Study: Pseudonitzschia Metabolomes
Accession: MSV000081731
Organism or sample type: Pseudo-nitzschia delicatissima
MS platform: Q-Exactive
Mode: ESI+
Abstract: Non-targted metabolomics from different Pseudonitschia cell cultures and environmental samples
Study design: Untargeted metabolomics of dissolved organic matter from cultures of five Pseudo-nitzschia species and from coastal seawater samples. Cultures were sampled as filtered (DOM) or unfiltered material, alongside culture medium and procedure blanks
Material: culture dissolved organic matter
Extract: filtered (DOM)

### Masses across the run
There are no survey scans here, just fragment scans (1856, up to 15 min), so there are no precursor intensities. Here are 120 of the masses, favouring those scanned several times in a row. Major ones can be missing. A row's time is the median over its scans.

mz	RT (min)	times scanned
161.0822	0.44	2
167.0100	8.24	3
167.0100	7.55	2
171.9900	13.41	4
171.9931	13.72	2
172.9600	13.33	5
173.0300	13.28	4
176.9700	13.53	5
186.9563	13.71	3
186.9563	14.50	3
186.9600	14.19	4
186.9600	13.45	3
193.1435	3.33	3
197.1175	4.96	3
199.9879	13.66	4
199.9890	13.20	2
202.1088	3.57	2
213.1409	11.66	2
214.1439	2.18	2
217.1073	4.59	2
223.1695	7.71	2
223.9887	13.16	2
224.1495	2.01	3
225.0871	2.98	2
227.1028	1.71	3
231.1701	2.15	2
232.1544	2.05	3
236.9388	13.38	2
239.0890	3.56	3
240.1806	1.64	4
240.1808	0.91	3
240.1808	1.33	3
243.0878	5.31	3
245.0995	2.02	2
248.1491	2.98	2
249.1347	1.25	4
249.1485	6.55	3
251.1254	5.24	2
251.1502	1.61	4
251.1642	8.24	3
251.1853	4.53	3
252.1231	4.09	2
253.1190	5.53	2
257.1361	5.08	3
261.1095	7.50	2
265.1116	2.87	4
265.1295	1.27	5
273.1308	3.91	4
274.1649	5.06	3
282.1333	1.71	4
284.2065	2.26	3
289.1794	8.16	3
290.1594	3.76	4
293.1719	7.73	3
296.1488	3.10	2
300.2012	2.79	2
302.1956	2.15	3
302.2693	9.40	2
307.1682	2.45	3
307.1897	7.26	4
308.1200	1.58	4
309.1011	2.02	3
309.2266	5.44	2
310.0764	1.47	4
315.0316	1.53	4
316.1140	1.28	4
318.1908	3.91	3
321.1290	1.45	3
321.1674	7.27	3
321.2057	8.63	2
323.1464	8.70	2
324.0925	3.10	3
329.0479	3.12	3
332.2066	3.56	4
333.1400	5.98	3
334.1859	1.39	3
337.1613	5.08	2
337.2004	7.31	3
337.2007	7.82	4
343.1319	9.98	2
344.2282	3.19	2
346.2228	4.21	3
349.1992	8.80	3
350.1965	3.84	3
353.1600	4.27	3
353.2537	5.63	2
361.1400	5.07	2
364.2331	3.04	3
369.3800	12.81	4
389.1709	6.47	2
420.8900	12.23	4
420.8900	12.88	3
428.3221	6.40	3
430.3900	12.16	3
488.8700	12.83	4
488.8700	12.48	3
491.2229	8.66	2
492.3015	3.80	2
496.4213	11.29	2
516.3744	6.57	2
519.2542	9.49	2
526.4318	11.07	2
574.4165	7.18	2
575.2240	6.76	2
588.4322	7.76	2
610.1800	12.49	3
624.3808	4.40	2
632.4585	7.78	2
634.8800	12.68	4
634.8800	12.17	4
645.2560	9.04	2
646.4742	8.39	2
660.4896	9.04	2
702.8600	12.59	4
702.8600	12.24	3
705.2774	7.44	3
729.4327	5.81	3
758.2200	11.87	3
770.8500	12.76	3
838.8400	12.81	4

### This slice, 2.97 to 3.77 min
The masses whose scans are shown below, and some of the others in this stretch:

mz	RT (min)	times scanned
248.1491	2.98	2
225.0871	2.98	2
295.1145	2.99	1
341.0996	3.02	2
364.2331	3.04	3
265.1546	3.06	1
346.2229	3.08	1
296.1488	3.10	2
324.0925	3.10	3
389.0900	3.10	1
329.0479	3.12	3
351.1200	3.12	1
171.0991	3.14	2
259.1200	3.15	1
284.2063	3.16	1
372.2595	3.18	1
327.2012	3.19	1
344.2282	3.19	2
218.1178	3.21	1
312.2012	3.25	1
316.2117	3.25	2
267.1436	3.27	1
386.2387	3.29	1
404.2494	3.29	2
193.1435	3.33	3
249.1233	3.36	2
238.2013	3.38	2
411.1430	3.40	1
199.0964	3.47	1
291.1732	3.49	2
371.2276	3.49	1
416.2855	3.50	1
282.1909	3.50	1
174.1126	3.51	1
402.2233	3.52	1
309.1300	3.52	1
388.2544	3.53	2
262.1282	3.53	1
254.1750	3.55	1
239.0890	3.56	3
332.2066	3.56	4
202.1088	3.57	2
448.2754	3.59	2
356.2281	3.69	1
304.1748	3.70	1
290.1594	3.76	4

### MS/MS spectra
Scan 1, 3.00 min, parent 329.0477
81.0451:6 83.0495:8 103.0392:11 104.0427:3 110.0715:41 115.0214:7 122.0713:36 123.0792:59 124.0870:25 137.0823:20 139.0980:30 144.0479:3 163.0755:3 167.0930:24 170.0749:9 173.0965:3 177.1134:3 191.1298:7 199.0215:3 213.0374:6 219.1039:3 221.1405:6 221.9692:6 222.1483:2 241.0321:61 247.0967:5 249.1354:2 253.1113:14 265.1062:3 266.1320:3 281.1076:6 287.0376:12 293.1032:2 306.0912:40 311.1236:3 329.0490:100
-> The ion is C11H14NaO10+. This ion alone may not settle the call.

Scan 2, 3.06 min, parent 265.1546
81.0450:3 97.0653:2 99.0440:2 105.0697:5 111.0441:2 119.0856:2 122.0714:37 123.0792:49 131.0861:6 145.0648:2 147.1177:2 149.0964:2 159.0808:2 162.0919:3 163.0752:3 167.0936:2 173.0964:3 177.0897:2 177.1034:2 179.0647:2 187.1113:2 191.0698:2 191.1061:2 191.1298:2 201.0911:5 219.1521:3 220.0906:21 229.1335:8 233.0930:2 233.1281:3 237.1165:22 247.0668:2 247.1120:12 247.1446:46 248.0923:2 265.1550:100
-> Tentative composition C14H21N2O3+.

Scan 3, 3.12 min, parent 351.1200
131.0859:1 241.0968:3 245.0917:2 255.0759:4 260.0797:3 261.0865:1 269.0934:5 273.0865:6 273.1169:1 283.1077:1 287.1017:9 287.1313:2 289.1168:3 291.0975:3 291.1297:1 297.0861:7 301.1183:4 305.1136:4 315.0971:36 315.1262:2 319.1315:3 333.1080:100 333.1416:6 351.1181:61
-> The ion is C16H19N2O7+.
Peak assignments: 351.1181: C16H19N2O7+ precursor; 333.1080: C16H17N2O6+ (loss of H2O); 315.0971: C16H15N2O5+ (loss of 2 H2O); 305.1136: C15H17N2O5+ (loss of CH2O2); 297.0861: C16H13N2O4+ (loss of 3 H2O); 287.1017: C15H15N2O4+ (loss of CH2O2 + H2O); 273.0865: C14H13N2O4+ (loss of C2H6O3); 269.0934: C15H13N2O3+

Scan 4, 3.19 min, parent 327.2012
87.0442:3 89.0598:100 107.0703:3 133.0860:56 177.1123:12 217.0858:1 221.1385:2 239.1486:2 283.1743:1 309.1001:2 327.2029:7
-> The ion is C14H31O8+. Likely class: Organooxygen compounds.
Peak assignments: 327.2029: C14H31O8+ precursor; 177.1123: C8H17O4+; 133.0860: C6H13O3+; 89.0598: C4H9O2+

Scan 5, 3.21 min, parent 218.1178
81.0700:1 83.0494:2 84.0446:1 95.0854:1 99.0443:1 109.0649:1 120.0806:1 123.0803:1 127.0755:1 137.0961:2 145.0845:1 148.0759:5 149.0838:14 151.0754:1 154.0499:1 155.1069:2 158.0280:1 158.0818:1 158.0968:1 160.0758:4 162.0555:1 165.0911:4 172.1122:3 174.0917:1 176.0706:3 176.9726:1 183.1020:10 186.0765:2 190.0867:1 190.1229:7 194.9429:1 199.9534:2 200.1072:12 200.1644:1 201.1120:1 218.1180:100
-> The ion is C13H16NO2+.
Peak assignments: 218.1180: C13H16NO2+ precursor; 200.1072: C13H14NO+ (loss of H2O); 190.1229: C12H16NO+ (loss of CO); 190.0867: C11H12NO2+ (loss of C2H4); 176.0706: C10H10NO2+ (loss of C3H6); 174.0917: C11H12NO+ (loss of C2H4O); 172.1122: C12H14N+ (loss of CH2O2); 165.0911: C10H13O2+ (loss of C3H3N); 162.0555: C9H8NO2+ (loss of C4H8); 160.0758: C10H10NO+ (loss of C3H6O); 158.0968: C11H12N+ (loss of C2H4O2); 151.0754: C9H11O2+ (loss of C4H5N); 149.0838: C9H11NO+•; 148.0759: C9H10NO+ (loss of C4H6O); 137.0961: C9H13O+ (loss of C4H3NO); 127.0755: C7H11O2+ (loss of C6H5N); 123.0803: C8H11O+ (loss of C5H5NO); 120.0806: C8H10N+ (loss of C5H6O2); 109.0649: C7H9O+; 99.0443: C5H7O2+; 95.0854: C7H11+; 84.0446: C4H6NO+; 83.0494: C5H7O+; 81.0700: C6H9+

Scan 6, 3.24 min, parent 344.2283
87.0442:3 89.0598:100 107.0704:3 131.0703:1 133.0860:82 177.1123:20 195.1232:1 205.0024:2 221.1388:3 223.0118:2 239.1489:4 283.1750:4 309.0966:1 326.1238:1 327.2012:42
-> C14H30O8, seen as [M+NH4]+; assigned to heptaethylene glycol, OCCOCCOCCOCCOCCOCCOCCO. Likely class: Organooxygen compounds.
Candidates for C14H30O8 [M+NH4]+, with the chance of each: heptaethylene glycol, OCCOCCOCCOCCOCCOCCOCCO, p=96%; other, p=4%
Peak assignments: 327.2012: C14H31O8+ (loss of NH3); 177.1123: C8H17O4+ from *CCOCCOCCOCCO; 133.0860: C6H13O3+ from *CCOCCOCCO; 89.0598: C4H9O2+ from *CCOCCO

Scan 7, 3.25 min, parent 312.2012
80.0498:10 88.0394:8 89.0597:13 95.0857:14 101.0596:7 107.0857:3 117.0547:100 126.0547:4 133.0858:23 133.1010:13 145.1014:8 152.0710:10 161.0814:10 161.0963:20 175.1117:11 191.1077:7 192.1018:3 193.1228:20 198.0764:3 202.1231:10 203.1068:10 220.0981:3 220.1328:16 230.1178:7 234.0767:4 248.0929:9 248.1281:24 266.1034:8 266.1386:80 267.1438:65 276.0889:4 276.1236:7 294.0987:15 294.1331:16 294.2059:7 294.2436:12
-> C13H30NO7+; most likely C13H26O7 as [M+NH4]+. No structure assigned.
Candidates for C13H26O7 [M+NH4]+, with the chance of each: CCOCCOCCOCCOCCOCC(=O)OC, p=11%; other, p=89%
Peak assignments: 267.1438: C11H23O7+ (loss of C2H7N); 193.1228: C12H17O2+; 161.0963: C11H13O+; 161.0814: C7H13O4+; 152.0710: C8H10NO2+; 145.1014: C11H13+; 133.1010: C10H13+; 133.0858: C6H13O3+; 117.0547: C5H9O3+; 101.0596: C5H9O2+; 95.0857: C7H11+; 89.0597: C4H9O2+

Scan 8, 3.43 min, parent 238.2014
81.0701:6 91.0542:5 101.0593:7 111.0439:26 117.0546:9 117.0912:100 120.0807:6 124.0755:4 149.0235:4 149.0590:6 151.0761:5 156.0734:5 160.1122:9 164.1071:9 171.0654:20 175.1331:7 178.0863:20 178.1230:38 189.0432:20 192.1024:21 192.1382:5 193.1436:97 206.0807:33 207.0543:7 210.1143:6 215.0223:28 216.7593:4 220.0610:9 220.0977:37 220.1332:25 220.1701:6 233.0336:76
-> Tentative composition C11H28NO4+.

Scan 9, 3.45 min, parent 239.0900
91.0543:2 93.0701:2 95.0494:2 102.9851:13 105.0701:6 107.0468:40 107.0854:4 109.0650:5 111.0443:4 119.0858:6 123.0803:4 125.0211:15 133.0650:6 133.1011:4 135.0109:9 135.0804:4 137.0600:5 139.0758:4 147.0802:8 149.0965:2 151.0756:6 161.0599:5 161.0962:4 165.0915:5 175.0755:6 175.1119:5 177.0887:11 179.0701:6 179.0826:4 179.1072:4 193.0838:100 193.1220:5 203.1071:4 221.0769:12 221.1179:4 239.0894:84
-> C10H16NaO5+; most likely C10H16O5 as [M+Na]+. No structure assigned. This scan alone may not settle the call.
Peak assignments: 239.0894: C10H16NaO5+ precursor; 193.0838: C9H14NaO3+ (loss of CH2O2); 179.0701: C10H11O3+; 177.0887: C9H14NaO2+ (loss of CH2O3); 165.0915: C10H13O2+; 161.0599: C10H9O2+; 151.0756: C9H11O2+; 147.0802: C10H11O+; 137.0600: C8H9O2+; 135.0804: C9H11O+; 133.0650: C9H9O+; 125.0211: C4H6NaO3+; 119.0858: C9H11+; 111.0443: C6H7O2+; 109.0650: C7H9O+; 107.0854: C8H11+; 107.0468: C5H8NaO+; 105.0701: C8H9+

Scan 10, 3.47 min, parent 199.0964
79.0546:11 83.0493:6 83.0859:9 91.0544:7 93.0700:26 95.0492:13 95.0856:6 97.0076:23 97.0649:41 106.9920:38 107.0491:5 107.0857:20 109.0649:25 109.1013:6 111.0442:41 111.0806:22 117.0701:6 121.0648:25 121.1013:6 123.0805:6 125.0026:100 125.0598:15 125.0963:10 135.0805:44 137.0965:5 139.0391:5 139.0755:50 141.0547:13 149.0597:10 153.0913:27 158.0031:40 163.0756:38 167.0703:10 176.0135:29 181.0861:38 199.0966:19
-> The ion is C10H15O4+.
Peak assignments: 199.0966: C10H15O4+ precursor; 181.0861: C10H13O3+ (loss of H2O); 167.0703: C9H11O3+ (loss of CH4O); 163.0756: C10H11O2+ (loss of 2 H2O); 153.0913: C9H13O2+ (loss of CH2O2); 149.0597: C9H9O2+; 141.0547: C7H9O3+ (loss of C3H6O); 139.0755: C8H11O2+ (loss of C2H4O2); 139.0391: C7H7O3+ (loss of C3H8O); 137.0965: C9H13O+ (loss of CH2O3); 135.0805: C9H11O+ (loss of CH2O2 + H2O); 125.0963: C8H13O+ (loss of C2H2O3); 125.0598: C7H9O2+ (loss of C3H6O2); 123.0805: C8H11O+ (loss of C2H4O3); 121.1013: C9H13+ (loss of CH2O4); 121.0648: C8H9O+ (loss of C2H6O3); 117.0701: C9H9+; 111.0806: C7H11O+ (loss of C3H4O3); 111.0442: C6H7O2+ (loss of C4H8O2); 109.1013: C8H13+ (loss of C2H2O4); 109.0649: C7H9O+ (loss of C3H6O3); 107.0857: C8H11+ (loss of C2H4O4); 107.0491: C7H7O+ (loss of C3H8O3); 97.0649: C6H9O+; 95.0856: C7H11+; 95.0492: C6H7O+; 93.0700: C7H9+; 91.0544: C7H7+; 83.0859: C6H11+; 83.0493: C5H7O+; 79.0546: C6H7+

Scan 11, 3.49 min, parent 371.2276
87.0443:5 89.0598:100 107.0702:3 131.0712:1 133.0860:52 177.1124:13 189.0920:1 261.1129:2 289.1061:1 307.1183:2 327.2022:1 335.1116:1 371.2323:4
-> C16H34O9, seen as [M+H]+; assigned to Octaethylene glycol, OCCOCCOCCOCCOCCOCCOCCOCCO. Likely class: Organooxygen compounds.
Candidates for C16H34O9 [M+H]+, with the chance of each: Octaethylene glycol, OCCOCCOCCOCCOCCOCCOCCOCCO, p=92%; other, p=8%
Peak assignments: 371.2323: C16H35O9+ precursor; 177.1124: C8H17O4+ from *CCOCCOCCOCCO; 133.0860: C6H13O3+ from *CCOCCOCCO; 89.0598: C4H9O2+ from *CCOCCO; 87.0443: C4H7O2+

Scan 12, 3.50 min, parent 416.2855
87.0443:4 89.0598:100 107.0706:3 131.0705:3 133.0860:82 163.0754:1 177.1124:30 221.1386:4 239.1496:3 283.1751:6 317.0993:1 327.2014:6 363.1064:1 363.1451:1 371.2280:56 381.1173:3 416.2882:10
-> C18H42NO9+; most likely C18H38O9 as [M+NH4]+. No structure assigned. Likely class: Organooxygen compounds.
Candidates for C18H38O9 [M+NH4]+, with the chance of each: 3,6,9,12,15,18,21,24-octaoxahexacosan-1-ol, CCOCCOCCOCCOCCOCCOCCOCCOCCO, p=41%; other, p=59%
Peak assignments: 416.2882: C18H42NO9+ precursor; 371.2280: C16H35O9+ (loss of C2H7N); 327.2014: C14H31O8+ (loss of C4H11NO); 283.1751: C12H27O7+; 177.1124: C8H17O4+; 133.0860: C6H13O3+; 89.0598: C4H9O2+

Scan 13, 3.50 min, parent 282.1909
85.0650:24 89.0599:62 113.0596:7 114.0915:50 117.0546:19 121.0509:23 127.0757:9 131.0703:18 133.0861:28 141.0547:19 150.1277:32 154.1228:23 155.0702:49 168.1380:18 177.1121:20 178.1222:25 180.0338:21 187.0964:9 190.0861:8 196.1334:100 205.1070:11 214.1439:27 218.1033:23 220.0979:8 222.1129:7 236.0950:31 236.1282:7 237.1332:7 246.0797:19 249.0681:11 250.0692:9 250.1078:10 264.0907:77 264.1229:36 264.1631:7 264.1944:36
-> Tentative composition C12H28NO6+. This scan alone may not settle the call.
Peak assignments: 237.1332: C10H21O6+ (loss of C2H7N); 214.1439: C11H20NO3+; 205.1070: C9H17O5+; 196.1334: C11H18NO2+; 187.0964: C9H15O4+; 178.1222: C11H16NO+; 177.1121: C8H17O4+; 168.1380: C10H18NO+; 155.0702: C8H11O3+; 154.1228: C9H16NO+; 150.1277: C10H16N+; 141.0547: C7H9O3+; 133.0861: C6H13O3+; 131.0703: C6H11O3+; 127.0757: C7H11O2+; 117.0546: C5H9O3+; 113.0596: C6H9O2+; 89.0599: C4H9O2+; 85.0650: C5H9O+

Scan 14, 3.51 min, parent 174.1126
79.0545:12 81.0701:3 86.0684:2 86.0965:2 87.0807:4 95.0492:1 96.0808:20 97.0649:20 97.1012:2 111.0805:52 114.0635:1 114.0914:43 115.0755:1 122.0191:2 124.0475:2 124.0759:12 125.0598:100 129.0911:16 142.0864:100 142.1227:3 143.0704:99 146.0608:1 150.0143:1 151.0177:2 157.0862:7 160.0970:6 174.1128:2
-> C8H16NO3+; most likely C8H15NO3 as [M+H]+. No structure assigned.
Peak assignments: 174.1128: C8H16NO3+ precursor; 160.0970: C7H14NO3+ (loss of CH2); 157.0862: C8H13O3+ (loss of NH3); 143.0704: C7H11O3+ (loss of CH5N); 142.0864: C7H12NO2+ (loss of CH4O); 129.0911: C7H13O2+ (loss of CH3NO); 125.0598: C7H9O2+; 124.0759: C7H10NO+; 114.0914: C6H12NO+ (loss of C2H4O2); 111.0805: C7H11O+ (loss of CH5NO2); 97.0649: C6H9O+ (loss of C2H7NO2); 96.0808: C6H10N+ (loss of C2H6O3); 79.0545: C6H7+

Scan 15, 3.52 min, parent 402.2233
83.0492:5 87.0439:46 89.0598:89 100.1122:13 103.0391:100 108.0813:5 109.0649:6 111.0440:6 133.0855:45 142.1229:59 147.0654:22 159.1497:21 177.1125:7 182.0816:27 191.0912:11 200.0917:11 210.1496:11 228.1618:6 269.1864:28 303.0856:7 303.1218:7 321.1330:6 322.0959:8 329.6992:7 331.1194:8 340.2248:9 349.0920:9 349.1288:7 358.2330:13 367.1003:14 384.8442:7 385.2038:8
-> Tentative formulas, best first: C18H32N3O7+, score 0.34. Mass differences fit CO2 to 358.2330. Small ions: 159.1497 C8H19N2O+, 142.1229 C8H16NO+, 109.0649 C7H9O+, 108.0813 C7H10N+, 103.0391 C4H7O3+, 100.1122 C6H14N+, 89.0598 C4H9O2+, 87.0439 C4H7O2+.

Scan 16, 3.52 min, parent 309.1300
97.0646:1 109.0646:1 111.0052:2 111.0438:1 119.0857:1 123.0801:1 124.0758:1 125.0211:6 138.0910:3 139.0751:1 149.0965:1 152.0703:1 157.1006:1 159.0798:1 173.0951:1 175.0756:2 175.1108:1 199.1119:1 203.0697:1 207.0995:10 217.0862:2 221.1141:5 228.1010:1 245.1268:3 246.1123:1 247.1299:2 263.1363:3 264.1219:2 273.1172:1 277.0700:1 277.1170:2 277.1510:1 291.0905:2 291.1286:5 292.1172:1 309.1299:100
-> Small ions: 149.0965 C10H13O+, 119.0857 C9H11+.

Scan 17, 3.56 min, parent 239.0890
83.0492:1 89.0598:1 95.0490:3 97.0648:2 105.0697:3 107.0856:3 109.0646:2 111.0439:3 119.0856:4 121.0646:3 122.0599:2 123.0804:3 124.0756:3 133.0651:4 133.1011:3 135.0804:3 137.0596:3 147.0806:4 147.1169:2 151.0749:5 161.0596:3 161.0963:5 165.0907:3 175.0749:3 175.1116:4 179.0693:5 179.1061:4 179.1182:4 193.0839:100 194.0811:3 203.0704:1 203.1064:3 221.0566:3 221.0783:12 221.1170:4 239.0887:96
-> C10H16NaO5+; most likely C10H16O5 as [M+Na]+. No structure assigned.
Peak assignments: 239.0887: C10H16NaO5+ precursor; 221.0783: C10H14NaO4+ (loss of H2O); 193.0839: C9H14NaO3+ (loss of CH2O2); 151.0749: C9H11O2+; 147.0806: C10H11O+; 133.0651: C9H9O+

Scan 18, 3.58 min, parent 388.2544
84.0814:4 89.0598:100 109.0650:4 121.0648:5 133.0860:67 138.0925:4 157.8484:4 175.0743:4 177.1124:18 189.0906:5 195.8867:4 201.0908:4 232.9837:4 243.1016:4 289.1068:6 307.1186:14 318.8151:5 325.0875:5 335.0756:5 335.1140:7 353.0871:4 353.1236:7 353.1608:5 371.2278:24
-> Appears at about the same time as scan 11, and together they fit one molecule, C16H34O9, as [M+H]+ there and [M+NH4]+ here. [M+NH4]+ of C16H34O9, probably Octaethylene glycol, OCCOCCOCCOCCOCCOCCOCCOCCO. Likely class: Organooxygen compounds.
Candidates for C16H34O9 [M+NH4]+, with the chance of each: Octaethylene glycol, OCCOCCOCCOCCOCCOCCOCCOCCO, p=88%; other, p=12%
Peak assignments: 371.2278: C16H35O9+ (loss of NH3); 201.0908: C13H13O2+; 189.0906: C12H13O2+; 177.1124: C8H17O4+ from *CCOCCOCCOCCO; 133.0860: C6H13O3+ from *CCOCCOCCO; 121.0648: C8H9O+; 109.0650: C7H9O+; 89.0598: C4H9O2+ from *CCOCCO

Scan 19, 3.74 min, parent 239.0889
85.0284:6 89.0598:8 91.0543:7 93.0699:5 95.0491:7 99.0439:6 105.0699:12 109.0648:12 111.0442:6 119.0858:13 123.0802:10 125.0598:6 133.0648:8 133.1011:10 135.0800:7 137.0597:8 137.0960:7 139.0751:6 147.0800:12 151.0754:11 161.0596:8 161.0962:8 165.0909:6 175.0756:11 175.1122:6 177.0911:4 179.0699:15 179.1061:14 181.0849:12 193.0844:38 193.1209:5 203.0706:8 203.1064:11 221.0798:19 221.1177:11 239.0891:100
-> Tentative composition C10H16NaO5+.
Peak assignments: 239.0891: C10H16NaO5+ precursor; 193.0844: C9H14NaO3+ (loss of CH2O2); 179.0699: C10H11O3+; 165.0909: C10H13O2+; 161.0596: C10H9O2+; 151.0754: C9H11O2+; 147.0800: C10H11O+; 139.0751: C8H11O2+; 137.0960: C9H13O+; 137.0597: C8H9O2+; 135.0800: C9H11O+; 133.0648: C9H9O+; 125.0598: C7H9O2+; 123.0802: C8H11O+; 119.0858: C9H11+; 111.0442: C6H7O2+; 109.0648: C7H9O+; 105.0699: C8H9+; 99.0439: C5H7O2+; 95.0491: C6H7O+; 93.0699: C7H9+; 91.0543: C7H7+; 89.0598: C4H9O2+; 85.0284: C4H5O2+

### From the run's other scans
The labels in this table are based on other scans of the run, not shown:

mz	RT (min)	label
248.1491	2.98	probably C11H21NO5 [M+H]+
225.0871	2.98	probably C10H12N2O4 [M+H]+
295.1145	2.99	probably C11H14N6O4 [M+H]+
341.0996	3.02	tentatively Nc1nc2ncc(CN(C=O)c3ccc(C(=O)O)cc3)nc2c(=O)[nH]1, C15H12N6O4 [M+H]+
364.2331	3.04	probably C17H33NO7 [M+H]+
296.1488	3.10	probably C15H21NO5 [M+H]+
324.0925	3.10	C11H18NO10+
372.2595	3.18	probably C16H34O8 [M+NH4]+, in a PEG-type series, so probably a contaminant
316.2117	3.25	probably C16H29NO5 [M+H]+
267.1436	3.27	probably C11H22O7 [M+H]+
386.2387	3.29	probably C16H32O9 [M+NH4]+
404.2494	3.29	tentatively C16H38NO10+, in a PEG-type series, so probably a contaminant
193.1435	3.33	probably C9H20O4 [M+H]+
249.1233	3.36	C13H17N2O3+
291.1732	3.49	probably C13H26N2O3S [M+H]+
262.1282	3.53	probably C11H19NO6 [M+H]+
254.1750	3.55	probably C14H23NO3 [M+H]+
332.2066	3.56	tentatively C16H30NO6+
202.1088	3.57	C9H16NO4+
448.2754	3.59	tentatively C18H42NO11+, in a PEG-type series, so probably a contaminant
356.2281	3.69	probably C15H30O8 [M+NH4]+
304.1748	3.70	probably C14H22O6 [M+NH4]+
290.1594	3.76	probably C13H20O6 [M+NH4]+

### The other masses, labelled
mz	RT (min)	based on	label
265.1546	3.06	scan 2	tentatively C14H21N2O3+
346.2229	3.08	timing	probably [M+H-H2O]+ of the molecule that gives 364.2331 (C17H33NO7)
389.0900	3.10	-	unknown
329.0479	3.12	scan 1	probably C11H14NaO10+
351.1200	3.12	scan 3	C16H19N2O7+
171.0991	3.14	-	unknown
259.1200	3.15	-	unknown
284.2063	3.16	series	likely an ethoxylated polymer, one of a series with steps of C2H4O
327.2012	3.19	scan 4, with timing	probably [M+H]+ of the molecule that gives 344.2282 (heptaethylene glycol), usually a lab contaminant
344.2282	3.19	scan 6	heptaethylene glycol, C14H30O8 [M+NH4]+, usually a lab contaminant
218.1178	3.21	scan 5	C13H16NO2+
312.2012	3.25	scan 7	probably C13H26O7 [M+NH4]+
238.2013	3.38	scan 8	tentatively C11H28NO4+
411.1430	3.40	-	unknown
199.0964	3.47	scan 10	C10H15O4+
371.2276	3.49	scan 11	Octaethylene glycol, C16H34O9 [M+H]+, usually a lab contaminant
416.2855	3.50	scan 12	probably C18H38O9 [M+NH4]+, in a PEG-type series, so probably a contaminant
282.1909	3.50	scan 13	tentatively C12H28NO6+
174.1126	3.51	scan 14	probably C8H15NO3 [M+H]+
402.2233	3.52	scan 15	unknown
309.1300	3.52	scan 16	unknown
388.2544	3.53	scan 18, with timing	probably [M+NH4]+ of the molecule that gives 371.2276 (Octaethylene glycol), usually a lab contaminant
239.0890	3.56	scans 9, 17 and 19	probably C10H16O5 [M+Na]+

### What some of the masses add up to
- At 3.04 min, 2 masses probably come from one molecule, C17H33NO7: 364.2331 [M+H]+ and 346.2229 [M+H-H2O]+.
- At 3.19 min, 2 masses probably come from one molecule, heptaethylene glycol (C14H30O8), usually a lab contaminant: 344.2282 [M+NH4]+ and 327.2012 [M+H]+.
- At 3.49 min, 2 masses probably come from one molecule, Octaethylene glycol (C16H34O9), usually a lab contaminant: 371.2276 [M+H]+ and 388.2544 [M+NH4]+.